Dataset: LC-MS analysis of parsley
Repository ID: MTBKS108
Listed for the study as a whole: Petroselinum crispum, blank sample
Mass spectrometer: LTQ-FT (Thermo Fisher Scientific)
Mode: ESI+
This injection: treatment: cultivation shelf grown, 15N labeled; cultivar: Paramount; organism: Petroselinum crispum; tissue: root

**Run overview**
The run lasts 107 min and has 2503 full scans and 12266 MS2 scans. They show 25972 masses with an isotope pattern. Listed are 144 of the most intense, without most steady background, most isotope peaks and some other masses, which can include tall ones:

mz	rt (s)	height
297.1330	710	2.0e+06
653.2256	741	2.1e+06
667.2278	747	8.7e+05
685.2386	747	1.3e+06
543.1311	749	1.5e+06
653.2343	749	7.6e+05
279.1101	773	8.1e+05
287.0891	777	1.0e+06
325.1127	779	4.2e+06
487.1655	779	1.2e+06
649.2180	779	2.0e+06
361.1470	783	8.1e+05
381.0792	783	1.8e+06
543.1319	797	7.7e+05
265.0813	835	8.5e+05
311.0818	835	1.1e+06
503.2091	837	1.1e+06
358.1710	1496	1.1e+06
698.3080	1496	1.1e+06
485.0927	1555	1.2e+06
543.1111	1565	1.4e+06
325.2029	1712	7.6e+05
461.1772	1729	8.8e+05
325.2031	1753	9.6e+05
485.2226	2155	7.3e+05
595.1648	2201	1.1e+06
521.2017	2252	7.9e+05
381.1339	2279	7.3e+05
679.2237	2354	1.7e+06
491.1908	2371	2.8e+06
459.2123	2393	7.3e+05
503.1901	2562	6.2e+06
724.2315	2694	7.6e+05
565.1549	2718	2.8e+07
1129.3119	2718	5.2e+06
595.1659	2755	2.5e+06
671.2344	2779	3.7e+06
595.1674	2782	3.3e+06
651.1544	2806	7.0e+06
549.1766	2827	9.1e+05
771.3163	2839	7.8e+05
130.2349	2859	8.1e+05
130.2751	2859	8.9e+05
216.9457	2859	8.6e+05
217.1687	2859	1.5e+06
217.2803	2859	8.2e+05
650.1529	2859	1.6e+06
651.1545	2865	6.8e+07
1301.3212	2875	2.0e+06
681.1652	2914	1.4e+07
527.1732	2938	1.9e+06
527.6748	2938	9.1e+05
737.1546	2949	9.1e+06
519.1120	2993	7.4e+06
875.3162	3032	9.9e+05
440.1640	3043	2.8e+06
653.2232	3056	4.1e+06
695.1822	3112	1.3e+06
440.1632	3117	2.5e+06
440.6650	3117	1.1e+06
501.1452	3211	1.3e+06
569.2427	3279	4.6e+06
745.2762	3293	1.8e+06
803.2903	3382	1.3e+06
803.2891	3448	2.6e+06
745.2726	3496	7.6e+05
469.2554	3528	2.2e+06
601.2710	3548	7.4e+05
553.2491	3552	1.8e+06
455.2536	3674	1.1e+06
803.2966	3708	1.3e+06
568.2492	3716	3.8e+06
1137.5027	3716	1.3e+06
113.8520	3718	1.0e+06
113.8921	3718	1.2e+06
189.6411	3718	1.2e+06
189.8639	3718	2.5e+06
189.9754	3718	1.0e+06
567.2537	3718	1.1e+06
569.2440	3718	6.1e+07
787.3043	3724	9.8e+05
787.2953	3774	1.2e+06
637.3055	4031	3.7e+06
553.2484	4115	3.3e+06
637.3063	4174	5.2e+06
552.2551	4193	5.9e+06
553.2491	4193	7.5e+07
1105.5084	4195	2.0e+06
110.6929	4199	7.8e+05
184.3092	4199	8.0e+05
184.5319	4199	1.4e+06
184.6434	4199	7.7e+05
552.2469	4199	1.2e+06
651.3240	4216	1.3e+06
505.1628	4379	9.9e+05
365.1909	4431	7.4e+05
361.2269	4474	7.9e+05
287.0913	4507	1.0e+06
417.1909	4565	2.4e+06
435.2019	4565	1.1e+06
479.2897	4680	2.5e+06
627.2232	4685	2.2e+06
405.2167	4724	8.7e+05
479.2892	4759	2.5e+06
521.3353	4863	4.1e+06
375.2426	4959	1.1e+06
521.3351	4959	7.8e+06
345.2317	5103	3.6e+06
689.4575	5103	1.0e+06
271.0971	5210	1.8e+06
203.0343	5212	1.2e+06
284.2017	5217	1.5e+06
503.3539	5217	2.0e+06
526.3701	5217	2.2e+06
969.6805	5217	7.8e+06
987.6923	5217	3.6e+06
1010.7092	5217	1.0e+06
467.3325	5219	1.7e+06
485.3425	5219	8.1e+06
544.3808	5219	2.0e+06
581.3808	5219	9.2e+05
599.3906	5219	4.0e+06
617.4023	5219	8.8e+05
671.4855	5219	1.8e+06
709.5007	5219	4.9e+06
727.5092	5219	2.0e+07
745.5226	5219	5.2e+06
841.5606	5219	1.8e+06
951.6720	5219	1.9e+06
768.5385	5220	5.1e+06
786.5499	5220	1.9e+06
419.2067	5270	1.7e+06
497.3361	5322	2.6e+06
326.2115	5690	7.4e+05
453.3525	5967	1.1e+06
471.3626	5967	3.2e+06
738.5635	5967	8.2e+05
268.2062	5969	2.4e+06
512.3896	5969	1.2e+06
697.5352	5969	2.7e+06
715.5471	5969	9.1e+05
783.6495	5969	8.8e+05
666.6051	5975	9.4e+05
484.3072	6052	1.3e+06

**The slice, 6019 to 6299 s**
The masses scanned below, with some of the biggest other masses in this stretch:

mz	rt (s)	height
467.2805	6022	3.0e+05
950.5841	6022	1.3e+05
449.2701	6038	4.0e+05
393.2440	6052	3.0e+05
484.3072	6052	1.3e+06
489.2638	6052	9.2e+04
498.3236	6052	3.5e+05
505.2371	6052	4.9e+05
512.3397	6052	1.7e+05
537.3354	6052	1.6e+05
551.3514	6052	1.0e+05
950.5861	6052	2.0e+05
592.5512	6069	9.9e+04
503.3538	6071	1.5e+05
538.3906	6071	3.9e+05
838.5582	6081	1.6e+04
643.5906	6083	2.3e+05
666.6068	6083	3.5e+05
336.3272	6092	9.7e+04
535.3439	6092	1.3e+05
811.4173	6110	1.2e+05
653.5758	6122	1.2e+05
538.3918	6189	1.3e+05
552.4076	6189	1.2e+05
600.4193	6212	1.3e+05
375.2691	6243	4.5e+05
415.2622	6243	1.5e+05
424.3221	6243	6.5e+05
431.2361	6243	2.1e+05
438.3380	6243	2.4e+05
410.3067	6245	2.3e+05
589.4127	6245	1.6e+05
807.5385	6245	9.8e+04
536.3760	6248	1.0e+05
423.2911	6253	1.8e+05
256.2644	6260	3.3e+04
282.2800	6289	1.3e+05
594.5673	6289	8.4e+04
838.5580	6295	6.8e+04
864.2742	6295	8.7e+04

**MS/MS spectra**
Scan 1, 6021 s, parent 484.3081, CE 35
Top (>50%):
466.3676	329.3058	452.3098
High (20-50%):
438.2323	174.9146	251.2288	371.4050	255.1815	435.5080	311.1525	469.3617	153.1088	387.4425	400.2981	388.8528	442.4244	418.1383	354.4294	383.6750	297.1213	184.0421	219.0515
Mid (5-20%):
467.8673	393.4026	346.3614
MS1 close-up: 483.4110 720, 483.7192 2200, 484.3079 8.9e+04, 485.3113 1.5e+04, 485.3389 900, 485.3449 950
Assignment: Best ion formula, uncertain: C26H46NO5S+. This scan alone may not settle the call. Much of the strong signal is not assigned to this ion.

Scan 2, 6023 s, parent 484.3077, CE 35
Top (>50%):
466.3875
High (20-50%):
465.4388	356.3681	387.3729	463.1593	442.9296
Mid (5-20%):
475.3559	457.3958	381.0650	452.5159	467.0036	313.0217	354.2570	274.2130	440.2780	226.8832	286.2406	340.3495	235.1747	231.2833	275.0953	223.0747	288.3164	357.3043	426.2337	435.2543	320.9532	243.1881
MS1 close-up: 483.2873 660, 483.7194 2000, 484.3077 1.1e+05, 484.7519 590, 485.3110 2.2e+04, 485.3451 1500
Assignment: Best ion formula, uncertain: C26H46NO5S+. This scan alone may not settle the call. Much of the strong signal is not assigned to this ion.

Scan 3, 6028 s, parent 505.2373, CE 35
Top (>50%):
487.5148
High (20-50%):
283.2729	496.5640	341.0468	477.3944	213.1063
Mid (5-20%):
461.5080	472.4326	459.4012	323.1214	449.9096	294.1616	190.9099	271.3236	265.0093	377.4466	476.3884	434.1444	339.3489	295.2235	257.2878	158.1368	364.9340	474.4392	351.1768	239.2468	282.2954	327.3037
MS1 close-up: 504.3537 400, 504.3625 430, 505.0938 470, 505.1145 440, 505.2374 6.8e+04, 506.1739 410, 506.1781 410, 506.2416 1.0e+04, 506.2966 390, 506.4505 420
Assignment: Elutes with scan 1, and the two masses fit one molecule, C26H42O5S, as [M+NH4]+ there and [M+K]+ here. That would make the ion C26H42KO5S+.

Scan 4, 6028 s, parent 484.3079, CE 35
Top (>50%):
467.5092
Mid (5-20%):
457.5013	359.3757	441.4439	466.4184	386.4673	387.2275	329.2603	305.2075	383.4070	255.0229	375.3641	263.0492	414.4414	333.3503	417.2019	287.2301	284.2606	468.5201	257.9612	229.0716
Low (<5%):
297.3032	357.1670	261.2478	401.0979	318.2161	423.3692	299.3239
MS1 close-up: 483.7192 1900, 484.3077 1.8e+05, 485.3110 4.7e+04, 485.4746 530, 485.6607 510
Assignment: Best ion formula, uncertain: C26H46NO5S+. This scan alone may not settle the call. Much of the strong signal is not assigned to this ion.

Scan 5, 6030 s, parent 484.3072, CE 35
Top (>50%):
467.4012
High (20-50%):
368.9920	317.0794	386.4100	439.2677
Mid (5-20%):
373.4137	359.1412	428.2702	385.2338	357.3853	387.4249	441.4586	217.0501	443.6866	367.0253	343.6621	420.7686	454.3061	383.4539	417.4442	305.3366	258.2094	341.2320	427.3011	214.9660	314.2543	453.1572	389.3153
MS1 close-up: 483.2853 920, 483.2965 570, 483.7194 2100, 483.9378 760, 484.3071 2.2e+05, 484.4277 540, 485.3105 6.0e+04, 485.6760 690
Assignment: Best ion formula, uncertain: C26H46NO5S+. This scan alone may not settle the call. Much of the strong signal is not assigned to this ion.

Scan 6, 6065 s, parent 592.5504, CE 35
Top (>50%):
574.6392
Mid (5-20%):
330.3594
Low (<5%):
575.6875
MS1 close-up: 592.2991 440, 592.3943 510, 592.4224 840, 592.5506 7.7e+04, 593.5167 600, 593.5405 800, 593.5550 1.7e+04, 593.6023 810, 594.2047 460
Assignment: Likely inorganic or metal-containing ion. (p = 0.80)

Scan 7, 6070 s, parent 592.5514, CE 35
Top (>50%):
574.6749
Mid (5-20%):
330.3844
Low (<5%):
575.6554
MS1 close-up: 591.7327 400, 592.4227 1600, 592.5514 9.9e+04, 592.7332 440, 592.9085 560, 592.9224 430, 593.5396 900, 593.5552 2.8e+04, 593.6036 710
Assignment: Likely inorganic or metal-containing ion. (p = 0.65)

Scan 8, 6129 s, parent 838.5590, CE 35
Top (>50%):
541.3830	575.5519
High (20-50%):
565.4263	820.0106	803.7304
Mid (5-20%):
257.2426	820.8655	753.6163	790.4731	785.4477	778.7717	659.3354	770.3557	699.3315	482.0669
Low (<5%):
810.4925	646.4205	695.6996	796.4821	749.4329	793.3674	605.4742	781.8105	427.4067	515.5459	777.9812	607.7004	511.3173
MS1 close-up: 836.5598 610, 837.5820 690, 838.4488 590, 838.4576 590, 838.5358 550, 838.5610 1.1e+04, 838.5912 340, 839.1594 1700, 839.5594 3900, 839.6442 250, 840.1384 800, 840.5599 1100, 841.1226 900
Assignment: Best ion formula, uncertain: C46H81NO10P+.

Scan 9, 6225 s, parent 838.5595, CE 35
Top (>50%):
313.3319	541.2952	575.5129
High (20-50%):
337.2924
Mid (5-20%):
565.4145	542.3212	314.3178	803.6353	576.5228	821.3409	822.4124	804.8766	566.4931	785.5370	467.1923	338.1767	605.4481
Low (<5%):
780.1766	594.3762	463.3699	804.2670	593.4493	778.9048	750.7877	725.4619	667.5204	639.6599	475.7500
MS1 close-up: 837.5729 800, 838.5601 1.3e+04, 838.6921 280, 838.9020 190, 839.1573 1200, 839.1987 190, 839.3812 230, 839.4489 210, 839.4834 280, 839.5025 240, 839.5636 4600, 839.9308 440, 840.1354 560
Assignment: Best ion formula, uncertain: C46H81NO10P+.

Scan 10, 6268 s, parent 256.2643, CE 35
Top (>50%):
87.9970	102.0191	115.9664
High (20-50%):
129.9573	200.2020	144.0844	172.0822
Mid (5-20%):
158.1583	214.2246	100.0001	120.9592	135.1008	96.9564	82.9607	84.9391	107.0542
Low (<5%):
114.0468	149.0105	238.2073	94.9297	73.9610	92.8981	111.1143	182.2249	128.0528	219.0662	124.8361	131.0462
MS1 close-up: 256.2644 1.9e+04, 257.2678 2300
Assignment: Mass differences fit C4H8 to 200.2020.

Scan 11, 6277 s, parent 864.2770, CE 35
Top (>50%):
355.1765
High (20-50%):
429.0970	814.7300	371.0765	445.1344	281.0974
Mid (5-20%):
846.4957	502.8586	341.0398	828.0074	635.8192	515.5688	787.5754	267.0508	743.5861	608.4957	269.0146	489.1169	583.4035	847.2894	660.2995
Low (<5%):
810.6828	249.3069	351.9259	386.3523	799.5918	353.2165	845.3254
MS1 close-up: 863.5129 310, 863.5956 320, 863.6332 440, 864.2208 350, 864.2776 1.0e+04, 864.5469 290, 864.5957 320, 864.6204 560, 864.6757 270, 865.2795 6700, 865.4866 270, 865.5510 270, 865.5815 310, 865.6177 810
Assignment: Best ion formula, uncertain: C36H50NO23+. (p = 0.54).
Peaks: 267.0508: C12H11O7+; 269.0146: C7H9O11+; 281.0974: C21H13O+; 353.2165: C16H33O8+; 355.1765: C18H27O7+; 371.0765: C19H15O8+; 429.0970: C25H17O7+; 445.1344: C19H25O12+

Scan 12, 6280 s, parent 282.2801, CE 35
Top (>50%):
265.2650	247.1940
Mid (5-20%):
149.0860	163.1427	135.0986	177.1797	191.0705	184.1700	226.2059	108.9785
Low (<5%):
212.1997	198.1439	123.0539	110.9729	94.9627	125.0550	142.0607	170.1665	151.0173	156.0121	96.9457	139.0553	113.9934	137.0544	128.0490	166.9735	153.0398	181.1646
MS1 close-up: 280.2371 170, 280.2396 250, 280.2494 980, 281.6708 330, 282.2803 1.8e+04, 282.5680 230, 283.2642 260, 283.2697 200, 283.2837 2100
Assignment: Best ion formula, uncertain: C18H36NO+. This scan alone may not settle the call. Much of the strong signal is not assigned to this ion.

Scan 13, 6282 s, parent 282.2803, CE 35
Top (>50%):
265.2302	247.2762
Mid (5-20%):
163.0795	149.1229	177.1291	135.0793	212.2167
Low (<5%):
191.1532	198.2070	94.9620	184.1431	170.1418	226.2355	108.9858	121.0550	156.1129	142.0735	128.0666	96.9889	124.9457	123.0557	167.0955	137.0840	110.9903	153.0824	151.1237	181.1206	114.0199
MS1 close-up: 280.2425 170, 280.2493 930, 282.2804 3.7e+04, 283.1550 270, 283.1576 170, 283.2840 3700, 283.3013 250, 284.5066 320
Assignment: Best ion formula, uncertain: C18H36NO+. This scan alone may not settle the call. Much of the strong signal is not assigned to this ion.

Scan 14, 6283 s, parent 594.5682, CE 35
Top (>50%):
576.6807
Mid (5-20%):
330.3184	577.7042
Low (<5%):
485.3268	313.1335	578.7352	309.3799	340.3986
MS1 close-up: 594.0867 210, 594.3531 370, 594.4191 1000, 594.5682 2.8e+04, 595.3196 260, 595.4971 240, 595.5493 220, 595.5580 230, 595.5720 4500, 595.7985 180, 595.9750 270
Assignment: Likely inorganic or metal-containing ion. This scan alone may not settle the call. (p = 0.78)

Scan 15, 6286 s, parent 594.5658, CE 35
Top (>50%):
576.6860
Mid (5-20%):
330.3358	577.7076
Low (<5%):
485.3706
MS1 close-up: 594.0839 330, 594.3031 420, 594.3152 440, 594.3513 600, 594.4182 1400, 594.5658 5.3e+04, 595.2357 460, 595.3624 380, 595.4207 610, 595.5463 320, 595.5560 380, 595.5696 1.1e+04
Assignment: Likely inorganic or metal-containing ion. This scan alone may not settle the call. (p = 0.78)

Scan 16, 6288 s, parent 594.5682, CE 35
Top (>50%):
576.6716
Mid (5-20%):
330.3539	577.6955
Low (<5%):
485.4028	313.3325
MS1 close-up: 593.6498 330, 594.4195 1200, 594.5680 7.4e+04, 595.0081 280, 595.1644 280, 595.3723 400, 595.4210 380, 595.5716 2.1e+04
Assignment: Likely inorganic or metal-containing ion. This scan alone may not settle the call. (p = 0.78)

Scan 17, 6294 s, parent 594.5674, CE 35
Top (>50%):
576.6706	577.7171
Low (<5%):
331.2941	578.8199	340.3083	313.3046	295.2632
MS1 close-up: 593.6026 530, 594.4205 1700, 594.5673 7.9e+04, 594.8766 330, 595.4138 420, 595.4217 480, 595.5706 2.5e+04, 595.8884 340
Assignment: Likely inorganic or metal-containing ion. This scan alone may not settle the call. (p = 0.78)

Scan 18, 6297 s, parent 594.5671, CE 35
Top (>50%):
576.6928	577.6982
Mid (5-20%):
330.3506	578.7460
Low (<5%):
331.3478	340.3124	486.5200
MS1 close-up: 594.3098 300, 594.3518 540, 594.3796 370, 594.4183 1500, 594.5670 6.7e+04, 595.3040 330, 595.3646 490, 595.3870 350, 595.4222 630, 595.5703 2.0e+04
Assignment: Likely inorganic or metal-containing ion. This scan alone may not settle the call. (p = 0.78)

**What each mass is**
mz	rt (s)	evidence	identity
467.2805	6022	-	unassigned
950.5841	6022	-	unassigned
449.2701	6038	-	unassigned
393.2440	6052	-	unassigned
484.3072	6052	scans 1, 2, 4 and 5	tentatively C26H46NO5S+ (the spectrum may be mixed), which with 489.2638 and 505.2371 fits [M+NH4]+ of C26H42O5S
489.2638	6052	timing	probably [M+Na]+ of the molecule that gives 484.3072 (tentatively C26H42O5S)
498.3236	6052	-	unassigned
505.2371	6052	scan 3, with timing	probably [M+K]+ of the molecule that gives 484.3072 (tentatively C26H42O5S)
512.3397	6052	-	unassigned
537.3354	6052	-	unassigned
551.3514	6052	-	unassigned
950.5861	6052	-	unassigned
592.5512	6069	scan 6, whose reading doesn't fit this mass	unassigned
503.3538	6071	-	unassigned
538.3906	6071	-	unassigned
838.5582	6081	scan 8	tentatively C46H81NO10P+
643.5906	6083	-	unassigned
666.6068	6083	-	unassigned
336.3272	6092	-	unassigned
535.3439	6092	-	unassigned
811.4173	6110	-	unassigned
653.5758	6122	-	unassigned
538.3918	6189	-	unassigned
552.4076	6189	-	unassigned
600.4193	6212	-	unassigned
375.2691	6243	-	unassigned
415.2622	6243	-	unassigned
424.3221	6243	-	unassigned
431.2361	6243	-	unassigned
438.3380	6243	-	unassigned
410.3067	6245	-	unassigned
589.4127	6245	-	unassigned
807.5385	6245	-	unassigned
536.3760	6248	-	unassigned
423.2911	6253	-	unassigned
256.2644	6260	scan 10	unassigned
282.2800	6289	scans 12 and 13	tentatively C18H36NO+ (the spectrum may be mixed)
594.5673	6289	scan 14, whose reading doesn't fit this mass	unassigned
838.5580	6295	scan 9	tentatively C46H81NO10P+
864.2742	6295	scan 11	tentatively C36H50NO23+

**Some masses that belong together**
- At 6052 s, 3 masses probably come from one molecule, C26H42O5S: 484.3072 [M+NH4]+, 489.2638 [M+Na]+ and 505.2371 [M+K]+.